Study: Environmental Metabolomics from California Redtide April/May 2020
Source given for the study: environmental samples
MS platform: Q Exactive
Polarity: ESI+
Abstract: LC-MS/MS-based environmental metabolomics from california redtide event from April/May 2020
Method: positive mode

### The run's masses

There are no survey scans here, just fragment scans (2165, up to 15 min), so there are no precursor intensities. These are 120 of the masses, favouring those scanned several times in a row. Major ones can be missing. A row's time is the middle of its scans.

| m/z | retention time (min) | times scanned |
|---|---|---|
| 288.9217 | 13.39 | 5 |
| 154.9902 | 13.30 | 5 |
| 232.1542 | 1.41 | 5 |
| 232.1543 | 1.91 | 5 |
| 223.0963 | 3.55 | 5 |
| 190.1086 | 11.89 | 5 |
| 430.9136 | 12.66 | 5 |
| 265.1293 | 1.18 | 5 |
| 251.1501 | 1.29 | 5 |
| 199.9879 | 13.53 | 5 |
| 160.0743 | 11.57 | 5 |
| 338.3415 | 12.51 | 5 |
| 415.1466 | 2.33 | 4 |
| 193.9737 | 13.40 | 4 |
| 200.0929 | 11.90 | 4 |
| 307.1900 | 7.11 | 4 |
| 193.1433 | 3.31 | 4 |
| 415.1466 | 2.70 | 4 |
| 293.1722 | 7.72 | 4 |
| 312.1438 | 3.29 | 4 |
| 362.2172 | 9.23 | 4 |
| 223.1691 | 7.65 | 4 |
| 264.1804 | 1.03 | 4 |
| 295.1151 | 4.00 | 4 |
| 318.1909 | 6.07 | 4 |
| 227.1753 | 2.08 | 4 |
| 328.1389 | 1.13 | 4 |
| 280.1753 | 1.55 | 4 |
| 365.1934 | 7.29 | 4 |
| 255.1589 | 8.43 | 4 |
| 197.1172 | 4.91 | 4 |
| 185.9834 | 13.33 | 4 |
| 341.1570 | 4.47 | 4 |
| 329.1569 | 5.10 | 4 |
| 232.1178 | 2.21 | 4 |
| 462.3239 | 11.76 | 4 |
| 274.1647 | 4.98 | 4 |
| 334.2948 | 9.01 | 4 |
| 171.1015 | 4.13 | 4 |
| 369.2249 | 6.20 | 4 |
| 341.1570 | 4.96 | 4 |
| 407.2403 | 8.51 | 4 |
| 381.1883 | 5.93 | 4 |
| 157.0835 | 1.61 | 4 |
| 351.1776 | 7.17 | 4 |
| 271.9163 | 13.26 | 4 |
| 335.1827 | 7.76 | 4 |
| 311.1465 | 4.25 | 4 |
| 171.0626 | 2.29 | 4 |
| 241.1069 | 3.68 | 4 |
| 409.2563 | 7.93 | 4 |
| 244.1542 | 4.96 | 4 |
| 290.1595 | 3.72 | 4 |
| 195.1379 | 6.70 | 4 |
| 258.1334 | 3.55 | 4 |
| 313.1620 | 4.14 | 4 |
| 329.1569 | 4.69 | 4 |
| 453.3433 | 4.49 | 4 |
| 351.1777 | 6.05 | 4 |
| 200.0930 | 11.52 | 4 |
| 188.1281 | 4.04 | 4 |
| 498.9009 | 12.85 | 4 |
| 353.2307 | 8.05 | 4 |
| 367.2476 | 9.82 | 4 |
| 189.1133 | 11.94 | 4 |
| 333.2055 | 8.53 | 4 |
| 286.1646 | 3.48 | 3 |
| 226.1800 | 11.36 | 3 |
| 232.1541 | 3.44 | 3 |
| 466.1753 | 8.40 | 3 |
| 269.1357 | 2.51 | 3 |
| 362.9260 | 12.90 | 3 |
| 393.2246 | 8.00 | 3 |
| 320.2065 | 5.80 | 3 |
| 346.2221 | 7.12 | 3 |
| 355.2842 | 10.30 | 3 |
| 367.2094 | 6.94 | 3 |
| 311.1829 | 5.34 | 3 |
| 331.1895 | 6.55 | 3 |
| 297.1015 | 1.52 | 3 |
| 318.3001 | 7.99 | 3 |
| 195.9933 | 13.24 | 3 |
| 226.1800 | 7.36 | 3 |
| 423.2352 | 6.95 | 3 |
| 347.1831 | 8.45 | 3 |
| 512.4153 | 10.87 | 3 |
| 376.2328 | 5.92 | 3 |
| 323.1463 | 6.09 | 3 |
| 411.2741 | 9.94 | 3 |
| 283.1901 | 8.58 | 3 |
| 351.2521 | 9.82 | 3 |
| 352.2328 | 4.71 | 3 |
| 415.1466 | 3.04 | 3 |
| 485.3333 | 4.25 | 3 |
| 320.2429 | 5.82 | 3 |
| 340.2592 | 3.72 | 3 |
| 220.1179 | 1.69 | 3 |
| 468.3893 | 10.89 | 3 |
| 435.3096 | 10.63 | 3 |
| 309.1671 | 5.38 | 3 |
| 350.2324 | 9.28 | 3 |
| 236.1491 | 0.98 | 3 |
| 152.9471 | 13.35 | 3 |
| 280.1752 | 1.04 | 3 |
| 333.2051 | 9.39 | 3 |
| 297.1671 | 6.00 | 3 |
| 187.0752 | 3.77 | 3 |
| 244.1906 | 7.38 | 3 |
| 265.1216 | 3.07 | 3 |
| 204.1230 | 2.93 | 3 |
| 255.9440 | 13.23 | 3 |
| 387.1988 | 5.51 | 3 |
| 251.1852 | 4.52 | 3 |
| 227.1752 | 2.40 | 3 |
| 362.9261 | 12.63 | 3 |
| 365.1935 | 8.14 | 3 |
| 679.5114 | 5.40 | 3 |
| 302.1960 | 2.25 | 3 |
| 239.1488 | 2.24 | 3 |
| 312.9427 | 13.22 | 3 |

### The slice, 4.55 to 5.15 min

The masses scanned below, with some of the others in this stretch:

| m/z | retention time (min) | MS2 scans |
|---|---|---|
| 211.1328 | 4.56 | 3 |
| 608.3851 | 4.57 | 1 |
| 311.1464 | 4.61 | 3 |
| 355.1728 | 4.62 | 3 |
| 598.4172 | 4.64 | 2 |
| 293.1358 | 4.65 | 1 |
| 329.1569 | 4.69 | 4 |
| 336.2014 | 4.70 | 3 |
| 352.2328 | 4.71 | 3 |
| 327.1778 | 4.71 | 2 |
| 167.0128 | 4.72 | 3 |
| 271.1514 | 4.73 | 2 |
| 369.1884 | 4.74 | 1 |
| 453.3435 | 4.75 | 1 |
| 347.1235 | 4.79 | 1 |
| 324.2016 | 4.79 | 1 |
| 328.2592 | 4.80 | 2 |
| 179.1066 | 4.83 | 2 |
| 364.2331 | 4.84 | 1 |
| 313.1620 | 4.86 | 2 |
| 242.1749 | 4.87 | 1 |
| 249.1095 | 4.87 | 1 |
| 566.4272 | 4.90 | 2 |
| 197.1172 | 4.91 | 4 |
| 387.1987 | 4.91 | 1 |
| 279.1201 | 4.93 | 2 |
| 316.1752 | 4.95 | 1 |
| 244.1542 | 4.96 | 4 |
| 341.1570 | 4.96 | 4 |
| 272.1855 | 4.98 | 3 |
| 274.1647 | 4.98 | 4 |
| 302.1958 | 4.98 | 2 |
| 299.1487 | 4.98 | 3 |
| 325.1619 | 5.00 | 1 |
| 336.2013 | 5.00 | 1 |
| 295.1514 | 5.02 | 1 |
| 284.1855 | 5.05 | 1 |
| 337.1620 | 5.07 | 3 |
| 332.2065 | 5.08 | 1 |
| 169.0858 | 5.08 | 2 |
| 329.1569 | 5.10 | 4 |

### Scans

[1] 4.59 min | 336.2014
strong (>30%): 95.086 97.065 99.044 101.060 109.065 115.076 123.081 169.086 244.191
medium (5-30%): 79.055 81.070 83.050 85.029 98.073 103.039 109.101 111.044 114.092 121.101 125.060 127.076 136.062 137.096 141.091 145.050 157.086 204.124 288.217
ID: Composition C15H30NO7+; not identified further.
Peak assignments:
244.191: C13H26NO3+
204.124: C9H18NO4+
169.086: C9H13O3+
157.086: C8H13O3+
145.050: C6H9O4+
141.091: C8H13O2+
127.076: C7H11O2+
125.060: C7H9O2+
115.076: C6H11O2+
111.044: C6H7O2+
109.101: C8H13+
109.065: C7H9O+
103.039: C4H7O3+
101.060: C5H9O2+
99.044: C5H7O2+
97.065: C6H9O+
95.086: C7H11+
85.029: C4H5O2+
83.050: C5H7O+
81.070: C6H9+
79.055: C6H7+

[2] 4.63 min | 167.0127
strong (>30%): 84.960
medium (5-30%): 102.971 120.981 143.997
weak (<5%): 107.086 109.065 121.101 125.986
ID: Reads as inorganic or metal-containing ion.

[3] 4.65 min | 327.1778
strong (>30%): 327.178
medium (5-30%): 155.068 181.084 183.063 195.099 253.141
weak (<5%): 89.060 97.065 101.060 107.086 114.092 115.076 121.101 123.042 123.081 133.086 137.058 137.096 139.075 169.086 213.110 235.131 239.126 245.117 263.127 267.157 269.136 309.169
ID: Losses from the precursor: H2O to 309.169, C2H4O2 to 267.157. Fragments with one fitting formula: 133.086 C6H13O3+, 115.076 C6H11O2+, 114.092 C6H12NO+, 107.086 C8H11+, 101.060 C5H9O2+, 97.065 C6H9O+, 89.060 C4H9O2+. Possible markers: 89.060 (polyethylene glycol unit). No confident formula. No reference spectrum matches.

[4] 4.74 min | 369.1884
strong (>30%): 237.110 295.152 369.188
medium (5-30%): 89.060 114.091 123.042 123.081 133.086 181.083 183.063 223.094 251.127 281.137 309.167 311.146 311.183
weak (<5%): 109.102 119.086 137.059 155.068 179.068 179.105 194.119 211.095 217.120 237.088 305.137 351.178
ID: Tentative composition C17H30NaO7+.
Peak assignments:
369.188: C17H30NaO7+ precursor
351.178: C17H28NaO6+
311.183: C15H28NaO5+
295.152: C14H24NaO5+
281.137: C13H22NaO5+
251.127: C12H20NaO4+
237.110: C11H18NaO4+
223.094: C10H16NaO4+
217.120: C12H18NaO2+
211.095: C9H16NaO4+
183.063: C7H12NaO4+
181.083: C8H14NaO3+
179.105: C9H16NaO2+
179.068: C8H12NaO3+
155.068: C6H12NaO3+
133.086: C6H13O3+
123.042: C5H8NaO2+
119.086: C9H11+
109.102: C8H13+
89.060: C4H9O2+

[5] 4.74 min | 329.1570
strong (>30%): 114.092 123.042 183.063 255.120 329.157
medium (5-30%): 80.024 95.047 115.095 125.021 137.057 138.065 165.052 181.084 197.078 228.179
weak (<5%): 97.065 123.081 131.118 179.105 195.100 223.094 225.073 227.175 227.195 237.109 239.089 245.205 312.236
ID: Tentative composition C14H26NaO7+. Another ion of the same compound would help confirm this.
Peak assignments:
329.157: C14H26NaO7+ precursor
255.120: C11H20NaO5+
239.089: C10H16NaO5+
223.094: C10H16NaO4+
197.078: C8H14NaO4+
183.063: C7H12NaO4+
181.084: C8H14NaO3+
165.052: C7H10NaO3+
137.057: C6H10NaO2+
125.021: C4H6NaO3+
123.042: C5H8NaO2+
97.065: C6H9O+
95.047: C4H8NaO+

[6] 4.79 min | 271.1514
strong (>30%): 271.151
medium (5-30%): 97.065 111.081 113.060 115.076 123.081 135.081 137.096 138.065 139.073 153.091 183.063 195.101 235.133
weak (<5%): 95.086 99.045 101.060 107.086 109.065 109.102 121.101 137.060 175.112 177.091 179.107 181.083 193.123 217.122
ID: Fragments with one fitting formula: 115.076 C6H11O2+, 109.102 C8H13+, 107.086 C8H11+, 101.060 C5H9O2+, 95.086 C7H11+. Ranked ion formulas (unconfirmed): C12H24NaO5+ 0.42. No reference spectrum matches.

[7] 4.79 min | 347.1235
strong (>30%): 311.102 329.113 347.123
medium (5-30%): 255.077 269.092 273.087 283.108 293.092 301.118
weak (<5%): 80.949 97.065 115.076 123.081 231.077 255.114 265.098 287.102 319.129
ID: C17H19N2O6+; most likely C17H18N2O6 as [M+H]+. No structure assigned.
Candidates for C17H18N2O6 [M+H]+, with the chance of each:
O=Cc1cc(CCC(=O)O)c(Cc2[nH]c(C=O)cc2CCC(=O)O)[nH]1 21%
not listed 79%
Peak assignments:
347.123: C17H19N2O6+ precursor
329.113: C17H17N2O5+
293.092: C17H13N2O3+
283.108: C16H15N2O3+
273.087: C14H13N2O4+
269.092: C15H13N2O3+
255.077: C14H11N2O3+
97.065: C6H9O+

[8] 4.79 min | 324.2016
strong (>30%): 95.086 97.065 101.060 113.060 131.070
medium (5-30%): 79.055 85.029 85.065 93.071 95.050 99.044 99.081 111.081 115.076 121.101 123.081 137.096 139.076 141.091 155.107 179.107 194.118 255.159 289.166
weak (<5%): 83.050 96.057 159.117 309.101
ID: C14H30NO7+; most likely C14H26O7 as [M+NH4]+. No structure assigned.
Peak assignments:
194.118: C11H16NO2+
179.107: C11H15O2+
155.107: C9H15O2+
141.091: C8H13O2+
139.076: C8H11O2+
131.070: C6H11O3+
115.076: C6H11O2+
113.060: C6H9O2+
111.081: C7H11O+
101.060: C5H9O2+
99.081: C6H11O+
99.044: C5H7O2+
97.065: C6H9O+
95.086: C7H11+
95.050: C6H7O+
93.071: C7H9+
85.065: C5H9O+
85.029: C4H5O2+
83.050: C5H7O+
79.055: C6H7+

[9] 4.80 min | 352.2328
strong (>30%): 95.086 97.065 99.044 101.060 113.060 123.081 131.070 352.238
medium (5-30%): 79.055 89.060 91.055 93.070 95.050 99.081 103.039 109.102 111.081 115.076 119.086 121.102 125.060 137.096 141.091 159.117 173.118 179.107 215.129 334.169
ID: C16H34NO7+; most likely C16H30O7 as [M+NH4]+. No structure assigned.
Peak assignments:
352.238: C16H34NO7+ precursor
179.107: C11H15O2+
173.118: C9H17O3+
159.117: C12H15+
141.091: C8H13O2+
131.070: C6H11O3+
125.060: C7H9O2+
119.086: C9H11+
115.076: C6H11O2+
113.060: C6H9O2+
111.081: C7H11O+
109.102: C8H13+
103.039: C4H7O3+
101.060: C5H9O2+
99.081: C6H11O+
99.044: C5H7O2+
97.065: C6H9O+
95.086: C7H11+
95.050: C6H7O+
93.070: C7H9+
91.055: C7H7+
89.060: C4H9O2+
79.055: C6H7+

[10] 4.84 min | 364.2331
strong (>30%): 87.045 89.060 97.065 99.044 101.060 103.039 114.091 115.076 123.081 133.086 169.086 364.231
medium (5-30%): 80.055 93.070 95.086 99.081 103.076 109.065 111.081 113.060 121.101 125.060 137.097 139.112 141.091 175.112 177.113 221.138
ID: Ranked ion formulas (unconfirmed): C17H34NO7+ 0.87. If C17H34NO7+: assigned ions: 221.138 C10H21O5+, 177.113 C8H17O4+, 175.112 C12H15O+, 169.086 C9H13O3+, 141.091 C8H13O2+, 139.112 C9H15O+, 133.086 C6H13O3+, 125.060 C7H9O2+, 115.076 C6H11O2+, 113.060 C6H9O2+, 111.081 C7H11O+, 109.065 C7H9O+, 103.076 C5H11O2+, 103.039 C4H7O3+, 101.060 C5H9O2+, 99.081 C6H11O+, 99.044 C5H7O2+, 97.065 C6H9O+, 95.086 C7H11+, 93.070 C7H9+, 89.060 C4H9O2+, 87.045 C4H7O2+. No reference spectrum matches.

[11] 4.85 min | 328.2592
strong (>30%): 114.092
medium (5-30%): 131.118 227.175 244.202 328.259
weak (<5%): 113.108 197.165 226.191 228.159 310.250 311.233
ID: C17H34N3O3+; most likely C17H33N3O3 as [M+H]+. No structure assigned.
Candidates for C17H33N3O3 [M+H]+, with the chance of each:
CCCCC(=O)NCCCCCC(=O)NCCCCCC(N)=O (in silico) 15%
not listed 85%
Peak assignments:
328.259: C17H34N3O3+ precursor
244.202: C12H26N3O2+
228.159: C12H22NO3+
227.175: C12H23N2O2+
131.118: C6H15N2O+
114.092: C6H12NO+

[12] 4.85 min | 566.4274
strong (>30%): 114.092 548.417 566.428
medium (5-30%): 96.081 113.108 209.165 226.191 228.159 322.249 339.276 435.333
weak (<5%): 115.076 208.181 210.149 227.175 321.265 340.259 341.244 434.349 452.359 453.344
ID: Tentatively O=C1CCCCCNC(=O)CCCCCNC(=O)CCCCCNC(=O)CCCCCNC(=O)CCCCCN1 (C30H55N5O5, [M+H]+).
Candidates for C30H55N5O5 [M+H]+, with the chance of each:
O=C1CCCCCNC(=O)CCCCCNC(=O)CCCCCNC(=O)CCCCCNC(=O)CCCCCN1 58%
not listed 42%
Peak assignments:
566.428: C30H56N5O5+ precursor
548.417: C30H54N5O4+
453.344: C24H45N4O4+
435.333: C24H43N4O3+
434.349: C24H44N5O2+
341.244: C18H33N2O4+
339.276: C18H35N4O2+
322.249: C18H32N3O2+
228.159: C12H22NO3+
227.175: C12H23N2O2+
226.191: C12H24N3O+
209.165: C12H21N2O+
208.181: C12H22N3+
114.092: C6H12NO+
113.108: C6H13N2+
96.081: C6H10N+

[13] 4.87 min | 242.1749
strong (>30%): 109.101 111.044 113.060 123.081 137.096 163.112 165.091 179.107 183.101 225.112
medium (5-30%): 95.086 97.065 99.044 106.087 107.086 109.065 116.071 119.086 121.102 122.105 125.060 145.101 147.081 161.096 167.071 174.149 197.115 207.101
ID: C13H24NO3+; most likely C13H20O3 as [M+NH4]+. No structure assigned.
Peak assignments:
183.101: C10H15O3+
179.107: C11H15O2+
174.149: C9H20NO2+
165.091: C10H13O2+
163.112: C11H15O+
161.096: C11H13O+
147.081: C10H11O+
145.101: C11H13+
125.060: C7H9O2+
119.086: C9H11+
113.060: C6H9O2+
111.044: C6H7O2+
109.101: C8H13+
109.065: C7H9O+
107.086: C8H11+
99.044: C5H7O2+
97.065: C6H9O+
95.086: C7H11+

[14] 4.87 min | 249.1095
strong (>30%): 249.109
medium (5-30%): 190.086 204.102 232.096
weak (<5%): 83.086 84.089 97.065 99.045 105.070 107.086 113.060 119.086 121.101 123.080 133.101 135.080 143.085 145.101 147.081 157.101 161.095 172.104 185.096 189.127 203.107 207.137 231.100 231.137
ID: Composition C12H18NaO4+; not identified further. Another ion of the same compound would help confirm this.

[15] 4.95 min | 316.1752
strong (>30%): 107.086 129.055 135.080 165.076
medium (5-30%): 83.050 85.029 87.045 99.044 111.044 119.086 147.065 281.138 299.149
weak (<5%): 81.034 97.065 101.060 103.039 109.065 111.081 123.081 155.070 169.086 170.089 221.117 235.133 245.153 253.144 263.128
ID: C15H26NO6+; most likely C15H22O6 as [M+NH4]+. No structure assigned.
Peak assignments:
299.149: C15H23O6+
165.076: C6H13O5+
147.065: C6H11O4+
135.080: C9H11O+
129.055: C6H9O3+
119.086: C9H11+
111.044: C6H7O2+
109.065: C7H9O+
107.086: C8H11+
103.039: C4H7O3+
99.044: C5H7O2+
87.045: C4H7O2+
85.029: C4H5O2+
83.050: C5H7O+

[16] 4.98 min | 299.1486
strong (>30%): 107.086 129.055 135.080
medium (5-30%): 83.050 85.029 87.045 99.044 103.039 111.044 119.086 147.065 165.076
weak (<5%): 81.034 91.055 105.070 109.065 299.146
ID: Elutes with scan 15, and the two masses fit one molecule, C15H22O6, as [M+NH4]+ there and [M+H]+ here. That would make the ion C15H23O6+.
Candidates for C15H22O6 [M+H]+, with the chance of each:
Cc1ccc(C2OCC(O)C(C(O)C(O)CO)O2)cc1C 17%
Cc1ccc(C2OC(CO)C(O)C(C(O)CO)O2)cc1C 8%
Cc1ccc(C2OCC(O)C(C(O)C(O)CO)O2)c(C)c1 6%
not listed 69%
Peak assignments:
165.076: C6H13O5+
147.065: C6H11O4+
135.080: C9H11O+
129.055: C6H9O3+
119.086: C9H11+
111.044: C6H7O2+
107.086: C8H11+
103.039: C4H7O3+
99.044: C5H7O2+
87.045: C4H7O2+
85.029: C4H5O2+
83.050: C5H7O+

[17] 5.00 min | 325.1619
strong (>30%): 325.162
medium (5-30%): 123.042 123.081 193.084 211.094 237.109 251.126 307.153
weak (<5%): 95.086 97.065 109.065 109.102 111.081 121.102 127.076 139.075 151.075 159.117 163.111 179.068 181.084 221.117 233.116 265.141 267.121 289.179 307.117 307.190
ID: Tentative composition C15H26NaO6+.
Peak assignments:
325.162: C15H26NaO6+ precursor
307.153: C15H24NaO5+
267.121: C12H20NaO5+
251.126: C12H20NaO4+
237.109: C11H18NaO4+
233.116: C12H18NaO3+
211.094: C9H16NaO4+
193.084: C9H14NaO3+
181.084: C8H14NaO3+
179.068: C8H12NaO3+
159.117: C12H15+
151.075: C9H11O2+
139.075: C8H11O2+
127.076: C7H11O2+
123.042: C5H8NaO2+
111.081: C7H11O+
109.102: C8H13+
109.065: C7H9O+
97.065: C6H9O+
95.086: C7H11+

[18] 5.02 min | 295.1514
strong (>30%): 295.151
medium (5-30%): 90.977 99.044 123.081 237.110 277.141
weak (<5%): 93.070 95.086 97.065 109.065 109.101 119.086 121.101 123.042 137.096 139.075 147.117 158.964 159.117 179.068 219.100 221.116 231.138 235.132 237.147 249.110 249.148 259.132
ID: Tentative composition C12H19N6O3+. This spectrum alone may not be enough to confirm it.
Candidates for C12H18N6O3 [M+H]+, with the chance of each:
Puromycin aminonucleoside, CN(C)c1ncnc2c1ncn2C1OC(CO)C(N)C1O 44%
CN(C)c1ncnc2c1ncn2C1OC(CO)C(O)C1N 3%
not listed 53%
Peak assignments:
295.151: C12H19N6O3+ precursor
277.141: C12H17N6O2+
249.110: C10H13N6O2+
237.147: C10H17N6O+
237.110: C9H13N6O2+
221.116: C9H13N6O+
219.100: C9H11N6O+
179.068: C6H7N6O+
139.075: C8H11O2+
109.101: C8H13+
109.065: C7H9O+
99.044: C5H7O2+
97.065: C6H9O+
95.086: C7H11+
93.070: C7H9+

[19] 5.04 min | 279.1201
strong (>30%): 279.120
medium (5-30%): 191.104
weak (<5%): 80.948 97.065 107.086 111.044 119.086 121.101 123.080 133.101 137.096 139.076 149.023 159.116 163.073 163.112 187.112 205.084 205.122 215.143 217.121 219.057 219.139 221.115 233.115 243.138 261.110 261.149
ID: Composition C13H20NaO5+; not identified further. Another ion of the same compound would help confirm this.
Peak assignments:
279.120: C13H20NaO5+ precursor
261.110: C13H18NaO4+
233.115: C12H18NaO3+
221.115: C11H18NaO3+
217.121: C12H18NaO2+
205.122: C13H17O2+
205.084: C10H14NaO3+
191.104: C10H16NaO2+
187.112: C13H15O+
163.112: C11H15O+
163.073: C8H12NaO2+
159.116: C12H15+
149.023: C8H5O3+
139.076: C8H11O2+
133.101: C10H13+
119.086: C9H11+
111.044: C6H7O2+
107.086: C8H11+
97.065: C6H9O+

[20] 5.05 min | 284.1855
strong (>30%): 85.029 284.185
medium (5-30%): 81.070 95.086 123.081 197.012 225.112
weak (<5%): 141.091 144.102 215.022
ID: Level 3: CAR 8:2 | C15H25NO4 | [M+H]+.
Peak assignments:
284.185: C15H26NO4+ precursor
225.112: C12H17O4+
95.086: C7H11+
85.029: C4H5O2+
81.070: C6H9+

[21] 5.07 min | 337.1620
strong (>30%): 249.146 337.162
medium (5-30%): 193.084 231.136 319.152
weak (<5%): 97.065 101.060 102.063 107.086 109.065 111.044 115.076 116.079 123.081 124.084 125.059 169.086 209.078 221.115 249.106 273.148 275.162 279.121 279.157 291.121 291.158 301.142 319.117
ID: C16H26NaO6+; most likely C16H26O6 as [M+Na]+. No structure assigned.
Peak assignments:
337.162: C16H26NaO6+ precursor
319.152: C16H24NaO5+
291.158: C15H24NaO4+
279.157: C14H24NaO4+
279.121: C13H20NaO5+
275.162: C15H24NaO3+
273.148: C15H22NaO3+
249.146: C13H22NaO3+
231.136: C13H20NaO2+
221.115: C11H18NaO3+
193.084: C9H14NaO3+
115.076: C6H11O2+
109.065: C7H9O+
101.060: C5H9O2+
97.065: C6H9O+

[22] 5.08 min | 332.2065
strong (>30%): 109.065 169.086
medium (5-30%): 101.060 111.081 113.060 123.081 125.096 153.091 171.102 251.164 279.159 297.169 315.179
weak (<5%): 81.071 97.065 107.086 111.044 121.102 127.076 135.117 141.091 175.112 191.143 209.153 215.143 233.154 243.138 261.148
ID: Comes out with scan 21, and together they fit one molecule, C16H26O6, as [M+Na]+ there and [M+NH4]+ here. That would make the ion C16H30NO6+.
Peak assignments:
251.164: C15H23O3+
191.143: C13H19O+
171.102: C9H15O3+
169.086: C9H13O3+
153.091: C9H13O2+
127.076: C7H11O2+
125.096: C8H13O+
113.060: C6H9O2+
111.081: C7H11O+
111.044: C6H7O2+
109.065: C7H9O+
101.060: C5H9O2+
81.071: C6H9+

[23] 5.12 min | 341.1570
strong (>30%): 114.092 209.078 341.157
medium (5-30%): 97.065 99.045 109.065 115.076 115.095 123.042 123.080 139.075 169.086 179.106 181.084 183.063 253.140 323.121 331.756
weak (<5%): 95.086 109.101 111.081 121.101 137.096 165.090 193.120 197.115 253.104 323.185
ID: Tentative composition C15H26NaO7+. This scan alone may not settle the call.
Peak assignments:
341.157: C15H26NaO7+ precursor
253.104: C11H18NaO5+
209.078: C9H14NaO4+
197.115: C9H18NaO3+
193.120: C10H18NaO2+
183.063: C7H12NaO4+
181.084: C8H14NaO3+
179.106: C11H15O2+
169.086: C9H13O3+
165.090: C10H13O2+
139.075: C8H11O2+
123.042: C5H8NaO2+
115.076: C6H11O2+
111.081: C7H11O+
109.101: C8H13+
109.065: C7H9O+
99.045: C5H7O2+
97.065: C6H9O+
95.086: C7H11+

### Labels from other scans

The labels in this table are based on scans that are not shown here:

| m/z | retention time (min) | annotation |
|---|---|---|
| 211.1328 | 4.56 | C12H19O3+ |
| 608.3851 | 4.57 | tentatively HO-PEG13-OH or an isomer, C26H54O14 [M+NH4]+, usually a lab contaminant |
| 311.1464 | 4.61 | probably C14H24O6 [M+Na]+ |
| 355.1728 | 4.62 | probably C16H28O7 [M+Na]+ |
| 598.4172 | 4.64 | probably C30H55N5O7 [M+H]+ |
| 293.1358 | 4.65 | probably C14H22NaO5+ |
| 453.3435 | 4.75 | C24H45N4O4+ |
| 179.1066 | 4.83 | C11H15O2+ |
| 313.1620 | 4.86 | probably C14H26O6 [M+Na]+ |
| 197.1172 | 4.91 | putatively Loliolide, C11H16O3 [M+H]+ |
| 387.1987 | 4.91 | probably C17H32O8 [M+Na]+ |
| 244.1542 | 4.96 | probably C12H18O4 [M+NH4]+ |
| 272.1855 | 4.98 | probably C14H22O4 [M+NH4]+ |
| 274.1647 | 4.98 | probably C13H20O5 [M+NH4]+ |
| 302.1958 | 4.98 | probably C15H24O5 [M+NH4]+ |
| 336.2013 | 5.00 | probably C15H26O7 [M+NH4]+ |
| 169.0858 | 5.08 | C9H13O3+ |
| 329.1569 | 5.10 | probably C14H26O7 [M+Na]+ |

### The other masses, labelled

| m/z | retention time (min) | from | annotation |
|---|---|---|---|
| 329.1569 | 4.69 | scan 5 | tentatively C14H26NaO7+ |
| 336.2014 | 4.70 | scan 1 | C15H30NO7+ |
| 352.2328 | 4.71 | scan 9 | probably C16H30O7 [M+NH4]+ |
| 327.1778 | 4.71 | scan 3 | unlabelled |
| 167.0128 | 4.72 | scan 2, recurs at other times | probably an inorganic or metal-containing ion (perhaps background, or a peak's tail) |
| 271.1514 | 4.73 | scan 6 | unlabelled |
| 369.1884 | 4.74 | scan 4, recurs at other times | tentatively C17H30NaO7+ (perhaps background, or a peak's tail) |
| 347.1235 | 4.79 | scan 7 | probably C17H18N2O6 [M+H]+ |
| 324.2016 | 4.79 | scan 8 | probably C14H26O7 [M+NH4]+ |
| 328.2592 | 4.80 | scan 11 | probably C17H33N3O3 [M+H]+ |
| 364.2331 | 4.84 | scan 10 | unlabelled |
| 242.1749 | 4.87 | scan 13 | probably C13H20O3 [M+NH4]+ |
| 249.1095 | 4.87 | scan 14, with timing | probably [M+Na]+ of the molecule that gives 244.1542 (C12H18O4) |
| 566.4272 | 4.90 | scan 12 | tentatively O=C1CCCCCNC(=O)CCCCCNC(=O)CCCCCNC(=O)CCCCCNC(=O)CCCCCN1, C30H55N5O5 [M+H]+, usually a lab contaminant |
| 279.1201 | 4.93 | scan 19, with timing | probably [M+Na]+ of the molecule that gives 274.1647 (C13H20O5) |
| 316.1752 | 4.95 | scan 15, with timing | probably [M+NH4]+ of the molecule that gives 299.1487 (C15H22O6) |
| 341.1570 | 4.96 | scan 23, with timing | probably [M+Na]+ of the molecule that gives 336.2013 (C15H26O7) |
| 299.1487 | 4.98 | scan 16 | probably C15H22O6 [M+H]+ |
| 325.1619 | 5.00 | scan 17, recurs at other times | tentatively C15H26NaO6+ (perhaps background, or a peak's tail) |
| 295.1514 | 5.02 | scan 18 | tentatively C12H19N6O3+ |
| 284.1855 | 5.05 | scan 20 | CAR 8:2, C15H25NO4 [M+H]+ |
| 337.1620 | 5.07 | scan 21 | probably C16H26O6 [M+Na]+ |
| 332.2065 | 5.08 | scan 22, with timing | probably [M+NH4]+ of the molecule that gives 337.1620 (C16H26O6) |

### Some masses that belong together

- At 4.96 min, 2 masses probably come from one molecule, C12H18O4: 244.1542 [M+NH4]+ and 249.1095 [M+Na]+.
- At 4.98 min, 2 masses probably come from one molecule, C13H20O5: 274.1647 [M+NH4]+ and 279.1201 [M+Na]+.
- At 4.98 min, 2 masses probably come from one molecule, C15H22O6: 299.1487 [M+H]+ and 316.1752 [M+NH4]+.
- At 5.00 min, 2 masses probably come from one molecule, C15H26O7: 336.2013 [M+NH4]+ and 341.1570 [M+Na]+.
- At 5.07 min, 2 masses probably come from one molecule, C16H26O6: 337.1620 [M+Na]+ and 332.2065 [M+NH4]+.